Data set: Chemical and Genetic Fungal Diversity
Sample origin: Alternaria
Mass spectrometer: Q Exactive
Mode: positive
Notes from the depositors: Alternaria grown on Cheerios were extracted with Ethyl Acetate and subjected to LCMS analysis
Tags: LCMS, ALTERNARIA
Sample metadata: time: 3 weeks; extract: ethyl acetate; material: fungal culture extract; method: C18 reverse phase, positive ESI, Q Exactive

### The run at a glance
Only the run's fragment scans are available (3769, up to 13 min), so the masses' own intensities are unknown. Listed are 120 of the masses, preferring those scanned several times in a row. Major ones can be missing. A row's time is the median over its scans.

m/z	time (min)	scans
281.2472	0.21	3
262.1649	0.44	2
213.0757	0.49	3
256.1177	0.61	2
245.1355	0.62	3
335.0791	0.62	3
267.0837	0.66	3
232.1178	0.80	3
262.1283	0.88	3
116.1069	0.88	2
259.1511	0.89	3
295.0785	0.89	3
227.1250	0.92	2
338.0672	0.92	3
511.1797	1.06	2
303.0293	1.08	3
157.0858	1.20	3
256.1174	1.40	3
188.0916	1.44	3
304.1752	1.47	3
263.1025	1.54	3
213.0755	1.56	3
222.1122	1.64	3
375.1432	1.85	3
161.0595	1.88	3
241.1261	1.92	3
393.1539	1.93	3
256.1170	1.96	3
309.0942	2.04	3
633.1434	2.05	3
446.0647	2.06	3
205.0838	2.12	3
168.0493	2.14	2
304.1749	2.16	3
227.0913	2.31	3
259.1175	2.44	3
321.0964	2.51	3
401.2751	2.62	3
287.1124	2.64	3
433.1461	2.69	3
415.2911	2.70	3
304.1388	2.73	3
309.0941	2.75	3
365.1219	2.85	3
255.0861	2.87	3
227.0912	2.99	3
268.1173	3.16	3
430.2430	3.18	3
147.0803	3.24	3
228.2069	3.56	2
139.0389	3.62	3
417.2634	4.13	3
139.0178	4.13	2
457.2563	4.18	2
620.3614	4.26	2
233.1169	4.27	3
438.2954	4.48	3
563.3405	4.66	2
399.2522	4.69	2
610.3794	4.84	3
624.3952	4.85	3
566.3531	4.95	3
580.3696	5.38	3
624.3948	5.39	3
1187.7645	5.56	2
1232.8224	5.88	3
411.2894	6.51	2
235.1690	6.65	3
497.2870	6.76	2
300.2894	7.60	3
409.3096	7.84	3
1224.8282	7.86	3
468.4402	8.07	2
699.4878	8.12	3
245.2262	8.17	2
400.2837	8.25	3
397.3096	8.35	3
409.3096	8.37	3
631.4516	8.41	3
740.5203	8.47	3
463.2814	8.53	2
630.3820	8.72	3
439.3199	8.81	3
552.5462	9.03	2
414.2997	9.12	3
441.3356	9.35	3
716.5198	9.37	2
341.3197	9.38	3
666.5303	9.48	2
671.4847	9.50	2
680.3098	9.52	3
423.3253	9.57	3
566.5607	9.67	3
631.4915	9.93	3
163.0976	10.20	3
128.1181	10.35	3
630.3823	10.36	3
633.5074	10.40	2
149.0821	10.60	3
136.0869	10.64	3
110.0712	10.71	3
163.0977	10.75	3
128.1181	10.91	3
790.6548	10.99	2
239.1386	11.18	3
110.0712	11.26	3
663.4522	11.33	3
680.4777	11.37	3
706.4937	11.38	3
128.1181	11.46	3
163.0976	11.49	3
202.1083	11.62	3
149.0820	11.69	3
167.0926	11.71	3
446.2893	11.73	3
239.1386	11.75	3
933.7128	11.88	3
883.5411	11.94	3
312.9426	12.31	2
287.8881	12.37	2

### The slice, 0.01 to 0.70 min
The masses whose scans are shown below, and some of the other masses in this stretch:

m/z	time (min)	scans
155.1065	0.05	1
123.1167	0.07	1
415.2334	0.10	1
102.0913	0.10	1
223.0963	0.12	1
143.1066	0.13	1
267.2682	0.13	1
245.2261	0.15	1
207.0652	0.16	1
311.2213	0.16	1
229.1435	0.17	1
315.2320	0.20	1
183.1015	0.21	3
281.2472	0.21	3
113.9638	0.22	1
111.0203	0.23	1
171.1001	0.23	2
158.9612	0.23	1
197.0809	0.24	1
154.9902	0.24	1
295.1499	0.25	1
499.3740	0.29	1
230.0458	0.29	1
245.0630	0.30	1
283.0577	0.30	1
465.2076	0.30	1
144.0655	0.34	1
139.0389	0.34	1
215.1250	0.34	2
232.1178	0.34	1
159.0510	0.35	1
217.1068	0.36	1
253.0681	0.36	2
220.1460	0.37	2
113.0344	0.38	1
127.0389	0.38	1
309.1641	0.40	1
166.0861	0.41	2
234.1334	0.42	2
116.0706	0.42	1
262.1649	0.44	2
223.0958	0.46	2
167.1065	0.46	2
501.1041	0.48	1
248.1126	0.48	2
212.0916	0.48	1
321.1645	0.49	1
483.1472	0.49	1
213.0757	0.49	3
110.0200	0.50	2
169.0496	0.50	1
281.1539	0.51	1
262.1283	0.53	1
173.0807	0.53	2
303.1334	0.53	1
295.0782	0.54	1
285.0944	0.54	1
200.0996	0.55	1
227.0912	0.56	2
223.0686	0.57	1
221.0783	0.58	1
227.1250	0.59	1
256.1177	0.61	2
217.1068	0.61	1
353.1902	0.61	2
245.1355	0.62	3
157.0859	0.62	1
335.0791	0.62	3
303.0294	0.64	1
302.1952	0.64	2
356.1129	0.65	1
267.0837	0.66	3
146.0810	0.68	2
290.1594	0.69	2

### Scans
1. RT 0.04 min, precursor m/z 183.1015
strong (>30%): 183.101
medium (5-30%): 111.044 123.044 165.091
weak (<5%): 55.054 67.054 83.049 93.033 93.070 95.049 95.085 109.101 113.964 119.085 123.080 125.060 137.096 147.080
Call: Composition C10H15O3+; not identified further. (p = 1.00).
Peak formulas, by exact mass: m/z 183.101 C10H15O3+ (precursor) | m/z 165.091 C10H13O2+ (loss of H2O) | m/z 147.080 C10H11O+ (loss of 2 H2O) | m/z 137.096 C9H13O+ (loss of CH2O2) | m/z 125.060 C7H9O2+ (loss of C3H6O) | m/z 123.080 C8H11O+ (loss of C2H4O2) | m/z 123.044 C7H7O2+ (loss of C3H8O) | m/z 119.085 C9H11+ (loss of CH2O2 + H2O) | m/z 111.044 C6H7O2+ (loss of C4H8O) | m/z 109.101 C8H13+ (loss of C2H2O3) | m/z 95.085 C7H11+ (loss of C3H4O3) | m/z 95.049 C6H7O+ (loss of C4H8O2) | m/z 93.070 C7H9+ (loss of C3H6O3) | m/z 93.033 C6H5O+ (loss of C4H10O2) | m/z 83.049 C5H7O+ (loss of C5H8O2) | m/z 67.054 C5H7+ (loss of C5H8O3) | m/z 55.054 C4H7+ (loss of C6H8O3)

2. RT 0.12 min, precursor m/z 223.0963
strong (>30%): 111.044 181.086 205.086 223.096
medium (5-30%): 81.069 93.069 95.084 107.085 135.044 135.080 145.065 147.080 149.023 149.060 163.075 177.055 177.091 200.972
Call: Likely formula C12H14O4 ([M+H]+, ion C12H15O4+). (p = 0.85).
Peak formulas, by exact mass: m/z 223.096 C12H15O4+ (precursor) | m/z 205.086 C12H13O3+ (loss of H2O) | m/z 181.086 C10H13O3+ (loss of C2H2O) | m/z 177.091 C11H13O2+ (loss of CH2O2) | m/z 177.055 C10H9O3+ (loss of C2H6O) | m/z 163.075 C10H11O2+ (loss of C2H4O2) | m/z 149.060 C9H9O2+ (loss of C3H6O2) | m/z 149.023 C8H5O3+ (loss of C4H10O) | m/z 147.080 C10H11O+ (loss of C2H4O3) | m/z 145.065 C10H9O+ (loss of C2H6O3) | m/z 135.080 C9H11O+ (loss of C3H4O3) | m/z 135.044 C8H7O2+ (loss of C4H8O2) | m/z 111.044 C6H7O2+ (loss of C6H8O2) | m/z 107.085 C8H11+ (loss of C4H4O4)

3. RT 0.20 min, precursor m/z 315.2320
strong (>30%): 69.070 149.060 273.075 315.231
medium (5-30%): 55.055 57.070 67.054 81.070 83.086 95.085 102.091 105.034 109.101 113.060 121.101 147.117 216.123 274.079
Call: Composition C21H31O2+; not identified further. A better scan would help confirm this. (p = 0.91).
Chance of each structure for C21H30O2 [M+H]+: Cannabichromene, CCCCCc1cc(O)c2c(c1)OC(C)(CCC=C(C)C)C=C2 (17%) | not listed (83%)
Peak formulas, by exact mass: m/z 315.231 C21H31O2+ (precursor) | m/z 149.060 C9H9O2+ (loss of C12H22) | m/z 147.117 C11H15+ (loss of C10H16O2) | m/z 113.060 C6H9O2+ | m/z 109.101 C8H13+ | m/z 105.034 C7H5O+ | m/z 95.085 C7H11+ | m/z 83.086 C6H11+ | m/z 81.070 C6H9+ | m/z 69.070 C5H9+ | m/z 67.054 C5H7+ | m/z 57.070 C4H9+ | m/z 55.055 C4H7+

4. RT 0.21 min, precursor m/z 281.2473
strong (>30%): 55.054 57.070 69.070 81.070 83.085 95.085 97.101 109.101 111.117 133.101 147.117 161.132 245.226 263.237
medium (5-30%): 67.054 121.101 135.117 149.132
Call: Composition C18H33O2+; not identified further. (p = 1.00). Class: Fatty Acyls.
Peak formulas, by exact mass: m/z 263.237 C18H31O+ (loss of H2O) | m/z 245.226 C18H29+ (loss of 2 H2O) | m/z 149.132 C11H17+ (loss of C7H16O2) | m/z 147.117 C11H15+ | m/z 135.117 C10H15+ (loss of C8H18O2) | m/z 133.101 C10H13+ | m/z 111.117 C8H15+ (loss of C10H18O2) | m/z 109.101 C8H13+ (loss of C10H20O2) | m/z 97.101 C7H13+ (loss of C11H20O2) | m/z 95.085 C7H11+ (loss of C11H22O2) | m/z 83.085 C6H11+ (loss of C12H22O2) | m/z 81.070 C6H9+ | m/z 69.070 C5H9+ | m/z 67.054 C5H7+ | m/z 57.070 C4H9+ | m/z 55.054 C4H7+

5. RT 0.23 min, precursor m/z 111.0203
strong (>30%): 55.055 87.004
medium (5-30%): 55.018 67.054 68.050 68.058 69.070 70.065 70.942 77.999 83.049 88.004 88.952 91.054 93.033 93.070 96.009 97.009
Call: Small ions: 55.018 C3H3O+. No formula scored well. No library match.

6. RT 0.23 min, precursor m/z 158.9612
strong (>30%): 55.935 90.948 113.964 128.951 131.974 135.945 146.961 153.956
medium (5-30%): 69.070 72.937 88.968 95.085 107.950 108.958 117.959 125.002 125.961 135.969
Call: Likely inorganic or metal-containing ion. (p = 0.80)

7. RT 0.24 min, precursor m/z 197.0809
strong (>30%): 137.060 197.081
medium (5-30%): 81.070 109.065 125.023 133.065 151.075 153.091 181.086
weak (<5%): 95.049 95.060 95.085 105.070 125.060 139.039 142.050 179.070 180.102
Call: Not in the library, but it fragments like Terrein (CCCC1CC(=O)C(=O)C1=O) offset by +42.0106 = +C2H2O. That gives C10H12O4 ([M+H]+). The formula is firmer than the structure.
Peak formulas, by exact mass: m/z 197.081 C10H13O4+ (precursor) | m/z 179.070 C10H11O3+ (loss of H2O) | m/z 151.075 C9H11O2+ (loss of CH2O2) | m/z 137.060 C8H9O2+ (loss of C2H4O2) | m/z 133.065 C9H9O+ (loss of CH2O2 + H2O) | m/z 109.065 C7H9O+ (loss of C3H4O3) | m/z 95.049 C6H7O+ (loss of C4H6O3) | m/z 81.070 C6H9+ (loss of C4H4O4)

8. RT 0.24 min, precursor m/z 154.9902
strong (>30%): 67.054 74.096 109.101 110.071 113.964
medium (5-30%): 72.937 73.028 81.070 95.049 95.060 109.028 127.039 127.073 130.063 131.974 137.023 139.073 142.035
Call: Likely iron adduct ion: FeC4H7N2O+. A better scan would help confirm this. (p = 0.91)

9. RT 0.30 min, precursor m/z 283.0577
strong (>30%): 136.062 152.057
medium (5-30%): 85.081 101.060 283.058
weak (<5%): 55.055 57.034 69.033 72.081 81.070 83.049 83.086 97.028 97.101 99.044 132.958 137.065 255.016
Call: Small ions: 101.060 C5H9O2+. No formula scored well. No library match.

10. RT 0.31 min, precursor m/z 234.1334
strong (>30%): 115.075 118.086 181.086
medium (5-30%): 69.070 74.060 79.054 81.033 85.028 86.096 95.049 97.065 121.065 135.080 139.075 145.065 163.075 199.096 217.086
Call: Composition C10H20NO5+; not identified further. (p = 1.00).
Peak formulas, by exact mass: m/z 199.096 C10H15O4+ (loss of H2O + NH3) | m/z 181.086 C10H13O3+ (loss of 2 H2O + NH3) | m/z 163.075 C10H11O2+ | m/z 145.065 C10H9O+ | m/z 139.075 C8H11O2+ | m/z 135.080 C9H11O+ | m/z 121.065 C8H9O+ | m/z 115.075 C6H11O2+ (loss of C4H9NO3) | m/z 97.065 C6H9O+ (loss of C4H11NO4) | m/z 95.049 C6H7O+ | m/z 85.028 C4H5O2+ (loss of C6H15NO3) | m/z 81.033 C5H5O+ | m/z 79.054 C6H7+ | m/z 69.070 C5H9+ (loss of C5H11NO5)

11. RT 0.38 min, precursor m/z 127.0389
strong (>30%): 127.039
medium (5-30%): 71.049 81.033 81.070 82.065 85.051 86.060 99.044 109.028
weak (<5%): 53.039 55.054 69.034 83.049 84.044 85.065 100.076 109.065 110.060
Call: Composition C6H7O3+; not identified further. (p = 1.00).
Peak formulas, by exact mass: m/z 127.039 C6H7O3+ (precursor) | m/z 109.028 C6H5O2+ (loss of H2O) | m/z 99.044 C5H7O2+ (loss of CO) | m/z 83.049 C5H7O+ (loss of CO2) | m/z 81.033 C5H5O+ (loss of CH2O2) | m/z 71.049 C4H7O+ (loss of C2O2) | m/z 69.034 C4H5O+ (loss of C2H2O2) | m/z 55.054 C4H7+ (loss of C2O3) | m/z 53.039 C4H5+ (loss of C2H2O3)

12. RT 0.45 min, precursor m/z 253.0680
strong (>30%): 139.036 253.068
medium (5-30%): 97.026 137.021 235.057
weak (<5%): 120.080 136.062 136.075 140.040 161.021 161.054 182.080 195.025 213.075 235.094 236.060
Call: Likely formula C10H14O6 ([M+Na]+, ion C10H14NaO6+). (p = 0.97).
Peak formulas, by exact mass: m/z 253.068 C10H14NaO6+ (precursor) | m/z 235.057 C10H12NaO5+ (loss of H2O) | m/z 161.021 C7H6NaO3+ (loss of C3H8O3) | m/z 139.036 C5H8NaO3+ (loss of C5H6O3) | m/z 137.021 C5H6NaO3+ (loss of C5H8O3) | m/z 97.026 C3H6NaO2+ (loss of C7H8O4)

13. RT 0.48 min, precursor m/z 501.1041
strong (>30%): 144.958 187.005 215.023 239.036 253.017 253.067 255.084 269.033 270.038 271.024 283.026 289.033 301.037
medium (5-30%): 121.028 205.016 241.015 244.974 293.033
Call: No formula scored well. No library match.

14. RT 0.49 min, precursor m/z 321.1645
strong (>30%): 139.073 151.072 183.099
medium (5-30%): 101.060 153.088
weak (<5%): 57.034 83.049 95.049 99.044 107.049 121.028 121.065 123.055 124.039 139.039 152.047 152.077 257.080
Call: Best ion formula, uncertain: C13H25N2O7+. This spectrum alone may not be enough to confirm it.

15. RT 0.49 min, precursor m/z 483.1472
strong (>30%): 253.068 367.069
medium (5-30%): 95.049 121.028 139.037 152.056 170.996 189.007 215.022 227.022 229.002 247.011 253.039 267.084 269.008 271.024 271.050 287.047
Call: Small ions: 95.049 C6H7O+. No formula scored well. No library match.

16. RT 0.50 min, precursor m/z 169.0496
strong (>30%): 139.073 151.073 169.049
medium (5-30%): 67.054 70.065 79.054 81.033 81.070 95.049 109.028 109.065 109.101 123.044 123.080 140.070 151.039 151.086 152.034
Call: Likely formula C8H8O4 ([M+H]+, ion C8H9O4+).

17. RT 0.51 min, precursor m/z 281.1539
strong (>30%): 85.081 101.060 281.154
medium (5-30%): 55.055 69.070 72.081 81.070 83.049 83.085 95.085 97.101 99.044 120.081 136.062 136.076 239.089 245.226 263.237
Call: Small ions: 136.062 C5H6N5+, 120.081 C8H10N+, 101.060 C5H9O2+, 99.044 C5H7O2+, 97.101 C7H13+, 95.085 C7H11+, 83.085 C6H11+, 83.049 C5H7O+, 81.070 C6H9+, 72.081 C4H10N+, 69.070 C5H9+, 55.055 C4H7+. No formula scored well. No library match.

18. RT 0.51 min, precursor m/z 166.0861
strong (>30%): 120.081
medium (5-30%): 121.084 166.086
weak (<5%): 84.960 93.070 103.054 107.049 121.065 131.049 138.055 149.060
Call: Composition C9H12NO2+; not identified further. (p = 1.00). Class: Carboxylic acids and derivatives.
Peak formulas, by exact mass: m/z 166.086 C9H12NO2+ (precursor) | m/z 120.081 C8H10N+ (loss of CH2O2)

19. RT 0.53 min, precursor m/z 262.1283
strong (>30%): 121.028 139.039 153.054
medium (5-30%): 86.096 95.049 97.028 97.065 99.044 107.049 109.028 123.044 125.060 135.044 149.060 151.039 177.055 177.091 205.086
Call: Likely formula C11H16O6 ([M+NH4]+, ion C11H20NO6+). (p = 0.97).
Peak formulas, by exact mass: m/z 177.055 C10H9O3+ | m/z 153.054 C8H9O3+ | m/z 151.039 C8H7O3+ | m/z 149.060 C9H9O2+ | m/z 139.039 C7H7O3+ | m/z 135.044 C8H7O2+ | m/z 125.060 C7H9O2+ (loss of C4H11NO4) | m/z 123.044 C7H7O2+ | m/z 121.028 C7H5O2+ | m/z 109.028 C6H5O2+ | m/z 107.049 C7H7O+ | m/z 99.044 C5H7O2+ (loss of C6H13NO4) | m/z 97.065 C6H9O+ (loss of C5H11NO5) | m/z 97.028 C5H5O2+ (loss of C6H15NO4) | m/z 95.049 C6H7O+ (loss of C5H13NO5)

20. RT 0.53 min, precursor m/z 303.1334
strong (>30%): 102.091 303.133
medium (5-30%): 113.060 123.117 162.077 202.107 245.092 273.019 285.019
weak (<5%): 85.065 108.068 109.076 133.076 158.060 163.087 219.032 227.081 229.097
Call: Best ion formula, uncertain: C16H19N2O4+. (p = 0.80).
Peak formulas, by exact mass: m/z 303.133 C16H19N2O4+ (precursor) | m/z 245.092 C13H13N2O3+ (loss of C3H6O) | m/z 229.097 C13H13N2O2+ (loss of C3H6O2) | m/z 227.081 C13H11N2O2+ (loss of C3H8O2) | m/z 163.087 C9H11N2O+ (loss of C7H8O3) | m/z 162.077 C6H12NO4+ (loss of C10H7N) | m/z 158.060 C10H8NO+ (loss of C6H11NO3) | m/z 133.076 C8H9N2+ (loss of C8H10O4) | m/z 123.117 C9H15+ (loss of C7H4N2O4) | m/z 113.060 C6H9O2+ (loss of C10H10N2O2) | m/z 109.076 C6H9N2+ (loss of C10H10O4) | m/z 102.091 C5H12NO+ | m/z 85.065 C5H9O+

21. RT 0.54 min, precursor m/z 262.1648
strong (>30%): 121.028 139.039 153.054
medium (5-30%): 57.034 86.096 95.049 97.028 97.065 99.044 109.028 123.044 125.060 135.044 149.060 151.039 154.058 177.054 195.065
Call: Best ion formula, uncertain: C12H24NO5+. Another ion of the same compound would help confirm this. (p = 0.75).
Peak formulas, by exact mass: m/z 149.060 C9H9O2+ | m/z 139.039 C7H7O3+ | m/z 135.044 C8H7O2+ | m/z 125.060 C7H9O2+ | m/z 123.044 C7H7O2+ | m/z 121.028 C7H5O2+ | m/z 109.028 C6H5O2+ | m/z 99.044 C5H7O2+ (loss of C7H17NO3) | m/z 97.065 C6H9O+ (loss of C6H15NO4) | m/z 97.028 C5H5O2+ | m/z 95.049 C6H7O+ | m/z 86.096 C5H12N+ (loss of C7H12O5) | m/z 57.034 C3H5O+

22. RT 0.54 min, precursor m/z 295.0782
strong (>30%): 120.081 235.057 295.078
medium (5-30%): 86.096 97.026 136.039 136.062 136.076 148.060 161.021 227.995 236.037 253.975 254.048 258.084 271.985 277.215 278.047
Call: Neutral losses: C2H4O2 to 235.057. Formula candidates: C10H11N6O5+, score 0.87. The first would be C10H10N6O5 as [M+H]+. If C10H11N6O5+: assigned ions: 235.057 C8H7N6O3+, 136.062 C5H6N5+, 136.039 C7H6NO2+. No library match.

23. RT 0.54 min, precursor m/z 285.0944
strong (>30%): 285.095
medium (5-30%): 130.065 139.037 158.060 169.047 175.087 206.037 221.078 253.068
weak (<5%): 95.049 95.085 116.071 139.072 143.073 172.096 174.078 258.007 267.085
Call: Neutral losses: H2O to 267.085, CH4O to 253.068, CH2O2 + H2O to 221.078, C6H10O4 to 139.037. Small ions: 130.065 C9H8N+, 116.071 C5H10NO2+, 95.085 C7H11+, 95.049 C6H7O+. No formula scored well. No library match.

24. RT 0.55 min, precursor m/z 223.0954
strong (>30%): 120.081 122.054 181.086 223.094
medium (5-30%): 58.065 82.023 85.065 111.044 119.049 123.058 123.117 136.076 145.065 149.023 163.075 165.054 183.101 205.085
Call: Neutral losses: H2O to 205.085, C2H2O to 181.086, C2H4O2 to 163.075. Small ions: 123.117 C9H15+, 120.081 C8H10N+, 111.044 C6H7O2+, 85.065 C5H9O+, 58.065 C3H8N+. No formula scored well. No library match.

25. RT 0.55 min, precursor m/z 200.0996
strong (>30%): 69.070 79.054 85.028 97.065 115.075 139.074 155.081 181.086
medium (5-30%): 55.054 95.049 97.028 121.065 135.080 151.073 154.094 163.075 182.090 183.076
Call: Likely formula C10H14O4 ([M+H]+, ion C10H15O4+). What was isolated is the M+1 isotope of that ion. (p = 0.81)

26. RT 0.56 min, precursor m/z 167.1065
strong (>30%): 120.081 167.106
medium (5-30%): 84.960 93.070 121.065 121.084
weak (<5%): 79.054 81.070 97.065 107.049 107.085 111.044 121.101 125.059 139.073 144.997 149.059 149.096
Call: Neutral losses: C3H6 to 125.059, C2H6O to 121.065, C4H8 to 111.044, C2H4O2 to 107.085. Small ions: 149.096 C10H13O+, 125.059 C7H9O2+, 121.065 C8H9O+, 120.081 C8H10N+, 111.044 C6H7O2+, 107.085 C8H11+, 107.049 C7H7O+, 97.065 C6H9O+, 93.070 C7H9+, 81.070 C6H9+, 79.054 C6H7+. No formula scored well. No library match.

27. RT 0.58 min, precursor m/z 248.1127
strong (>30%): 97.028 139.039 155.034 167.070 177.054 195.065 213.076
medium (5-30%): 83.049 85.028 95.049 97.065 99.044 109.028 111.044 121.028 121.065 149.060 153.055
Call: Likely formula C10H14O6 ([M+NH4]+, ion C10H18NO6+). (p = 0.98).
Peak formulas, by exact mass: m/z 213.076 C10H13O5+ (loss of H2O + NH3) | m/z 195.065 C10H11O4+ (loss of 2 H2O + NH3) | m/z 177.054 C10H9O3+ | m/z 167.070 C9H11O3+ | m/z 155.034 C7H7O4+ | m/z 153.055 C8H9O3+ | m/z 149.060 C9H9O2+ | m/z 139.039 C7H7O3+ | m/z 121.065 C8H9O+ | m/z 121.028 C7H5O2+ | m/z 111.044 C6H7O2+ (loss of C4H11NO4) | m/z 109.028 C6H5O2+ | m/z 99.044 C5H7O2+ (loss of C5H11NO4) | m/z 97.065 C6H9O+ (loss of C4H9NO5) | m/z 97.028 C5H5O2+ (loss of C5H13NO4) | m/z 95.049 C6H7O+ (loss of C4H11NO5) | m/z 85.028 C4H5O2+ (loss of C6H13NO4) | m/z 83.049 C5H7O+ (loss of C5H11NO5)

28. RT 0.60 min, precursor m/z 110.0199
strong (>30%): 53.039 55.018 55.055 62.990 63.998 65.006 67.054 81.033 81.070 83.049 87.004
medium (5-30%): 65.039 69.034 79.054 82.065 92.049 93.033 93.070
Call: Small ions: 65.039 C5H5+, 55.018 C3H3O+. No formula scored well. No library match.

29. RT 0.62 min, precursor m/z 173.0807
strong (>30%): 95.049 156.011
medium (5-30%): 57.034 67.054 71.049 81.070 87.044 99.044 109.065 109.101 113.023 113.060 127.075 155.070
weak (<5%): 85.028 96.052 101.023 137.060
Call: Composition C8H13O4+; not identified further. (p = 1.00).
Peak formulas, by exact mass: m/z 155.070 C8H11O3+ (loss of H2O) | m/z 137.060 C8H9O2+ (loss of 2 H2O) | m/z 127.075 C7H11O2+ (loss of CH2O2) | m/z 113.060 C6H9O2+ (loss of C2H4O2) | m/z 113.023 C5H5O3+ (loss of C3H8O) | m/z 109.065 C7H9O+ (loss of CH2O2 + H2O) | m/z 101.023 C4H5O3+ (loss of C4H8O) | m/z 99.044 C5H7O2+ (loss of C3H6O2) | m/z 95.049 C6H7O+ (loss of C2H6O3) | m/z 87.044 C4H7O2+ (loss of C4H6O2) | m/z 85.028 C4H5O2+ (loss of C4H8O2) | m/z 81.070 C6H9+ (loss of C2H4O4) | m/z 71.049 C4H7O+ (loss of C4H6O3) | m/z 67.054 C5H7+ (loss of C3H6O4) | m/z 57.034 C3H5O+ (loss of C5H8O3)

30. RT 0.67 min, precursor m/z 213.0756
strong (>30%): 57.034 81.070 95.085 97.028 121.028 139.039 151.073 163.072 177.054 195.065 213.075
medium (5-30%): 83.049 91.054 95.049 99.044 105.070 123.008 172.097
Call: Comes out with scan 27, and the two masses fit one molecule, C10H14O6, as [M+NH4]+ there and [M+H-H2O]+ here. So this ion is probably C10H13O5+.
Chance of each structure for C10H12O5 [M+H]+: Prohexadione, CCC(=O)C1C(=O)CC(C(=O)O)CC1=O (11%) | not listed (89%)
Peak formulas, by exact mass: m/z 213.075 C10H13O5+ (precursor) | m/z 195.065 C10H11O4+ (loss of H2O) | m/z 177.054 C10H9O3+ (loss of 2 H2O) | m/z 139.039 C7H7O3+ (loss of C3H6O2) | m/z 121.028 C7H5O2+ (loss of C3H8O3) | m/z 105.070 C8H9+ (loss of C2H4O5) | m/z 99.044 C5H7O2+ (loss of C5H6O3) | m/z 97.028 C5H5O2+ (loss of C5H8O3) | m/z 95.085 C7H11+ (loss of C3H2O5) | m/z 95.049 C6H7O+ (loss of C4H6O4) | m/z 91.054 C7H7+ (loss of C3H6O5) | m/z 83.049 C5H7O+ (loss of C5H6O4) | m/z 81.070 C6H9+ (loss of C4H4O5) | m/z 57.034 C3H5O+ (loss of C7H8O4)

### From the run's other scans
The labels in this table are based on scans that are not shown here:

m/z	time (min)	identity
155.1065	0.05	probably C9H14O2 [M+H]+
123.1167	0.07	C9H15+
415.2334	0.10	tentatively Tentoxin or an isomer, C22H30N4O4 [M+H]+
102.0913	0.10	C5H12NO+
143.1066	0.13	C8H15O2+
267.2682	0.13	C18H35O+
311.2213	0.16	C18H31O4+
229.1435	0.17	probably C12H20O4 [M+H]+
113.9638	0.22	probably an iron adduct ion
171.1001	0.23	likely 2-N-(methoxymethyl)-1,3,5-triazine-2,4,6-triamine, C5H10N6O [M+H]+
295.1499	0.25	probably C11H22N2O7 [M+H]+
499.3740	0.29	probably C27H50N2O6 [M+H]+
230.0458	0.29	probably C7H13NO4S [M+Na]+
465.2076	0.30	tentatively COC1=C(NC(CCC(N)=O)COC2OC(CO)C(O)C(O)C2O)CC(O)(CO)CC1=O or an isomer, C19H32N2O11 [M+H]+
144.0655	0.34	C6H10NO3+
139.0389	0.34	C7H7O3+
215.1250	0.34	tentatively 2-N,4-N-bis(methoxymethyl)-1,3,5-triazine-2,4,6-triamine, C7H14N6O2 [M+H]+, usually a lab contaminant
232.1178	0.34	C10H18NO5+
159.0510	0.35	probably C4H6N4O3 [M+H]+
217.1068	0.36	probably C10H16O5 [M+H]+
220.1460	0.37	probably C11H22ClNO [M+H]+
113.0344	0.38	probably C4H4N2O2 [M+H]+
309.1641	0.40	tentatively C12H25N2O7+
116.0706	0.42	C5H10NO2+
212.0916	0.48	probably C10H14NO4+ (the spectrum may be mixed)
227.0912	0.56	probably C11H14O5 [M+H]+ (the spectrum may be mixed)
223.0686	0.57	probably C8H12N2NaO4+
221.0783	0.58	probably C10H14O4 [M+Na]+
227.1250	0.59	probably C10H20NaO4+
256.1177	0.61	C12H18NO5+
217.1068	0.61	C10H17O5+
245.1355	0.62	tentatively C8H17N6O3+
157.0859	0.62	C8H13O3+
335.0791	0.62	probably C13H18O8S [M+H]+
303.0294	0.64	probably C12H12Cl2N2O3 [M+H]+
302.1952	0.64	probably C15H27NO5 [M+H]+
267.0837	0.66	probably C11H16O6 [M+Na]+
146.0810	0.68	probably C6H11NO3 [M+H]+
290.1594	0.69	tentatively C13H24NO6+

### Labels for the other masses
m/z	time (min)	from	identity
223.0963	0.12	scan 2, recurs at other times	probably C12H14O4 [M+H]+ (perhaps background, or a peak's tail)
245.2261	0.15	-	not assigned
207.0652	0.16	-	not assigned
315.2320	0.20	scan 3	probably C21H31O2+
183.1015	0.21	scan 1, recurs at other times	C10H15O3+ (perhaps background, or a peak's tail)
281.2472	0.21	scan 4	C18H33O2+
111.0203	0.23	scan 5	not assigned
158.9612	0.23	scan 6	probably an inorganic or metal-containing ion
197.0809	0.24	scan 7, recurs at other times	probably C10H12O4 [M+H]+ (perhaps background, or a peak's tail)
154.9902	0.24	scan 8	probably an iron adduct ion
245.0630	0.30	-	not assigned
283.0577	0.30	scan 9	not assigned
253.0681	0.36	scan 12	probably C10H14O6 [M+Na]+
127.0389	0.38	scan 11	C6H7O3+
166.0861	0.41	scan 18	C9H12NO2+
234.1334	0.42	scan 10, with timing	probably [M+NH4]+ of the molecule that gives 217.1068 (C10H16O5)
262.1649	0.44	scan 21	tentatively C12H24NO5+
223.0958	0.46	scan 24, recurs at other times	not assigned (perhaps background, or a peak's tail)
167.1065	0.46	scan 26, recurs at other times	not assigned (perhaps background, or a peak's tail)
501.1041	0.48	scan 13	not assigned
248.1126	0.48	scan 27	probably C10H14O6 [M+NH4]+
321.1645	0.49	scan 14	tentatively C13H25N2O7+
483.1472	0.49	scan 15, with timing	probably [2M+Na]+ of the molecule that gives 248.1126 (C10H14O6)
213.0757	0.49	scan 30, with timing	probably [M+H-H2O]+ of the molecule that gives 248.1126 (C10H14O6)
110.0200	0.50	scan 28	not assigned
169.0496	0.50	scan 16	probably C8H8O4 [M+H]+
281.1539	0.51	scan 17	not assigned
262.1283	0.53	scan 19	probably C11H16O6 [M+NH4]+
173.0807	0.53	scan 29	C8H13O4+
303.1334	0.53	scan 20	tentatively C16H19N2O4+
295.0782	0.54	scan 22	not assigned
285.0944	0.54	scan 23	not assigned
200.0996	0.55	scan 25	perhaps an isotope peak of C10H15O4+
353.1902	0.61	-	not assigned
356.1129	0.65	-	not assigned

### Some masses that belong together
- At 0.36 min, 2 masses probably come from one molecule, C10H16O5: 217.1068 [M+H]+ and 234.1334 [M+NH4]+.
- At 0.48 min, 3 masses probably come from one molecule, C10H14O6: 248.1126 [M+NH4]+, 213.0757 [M+H-H2O]+ and 483.1472 [2M+Na]+.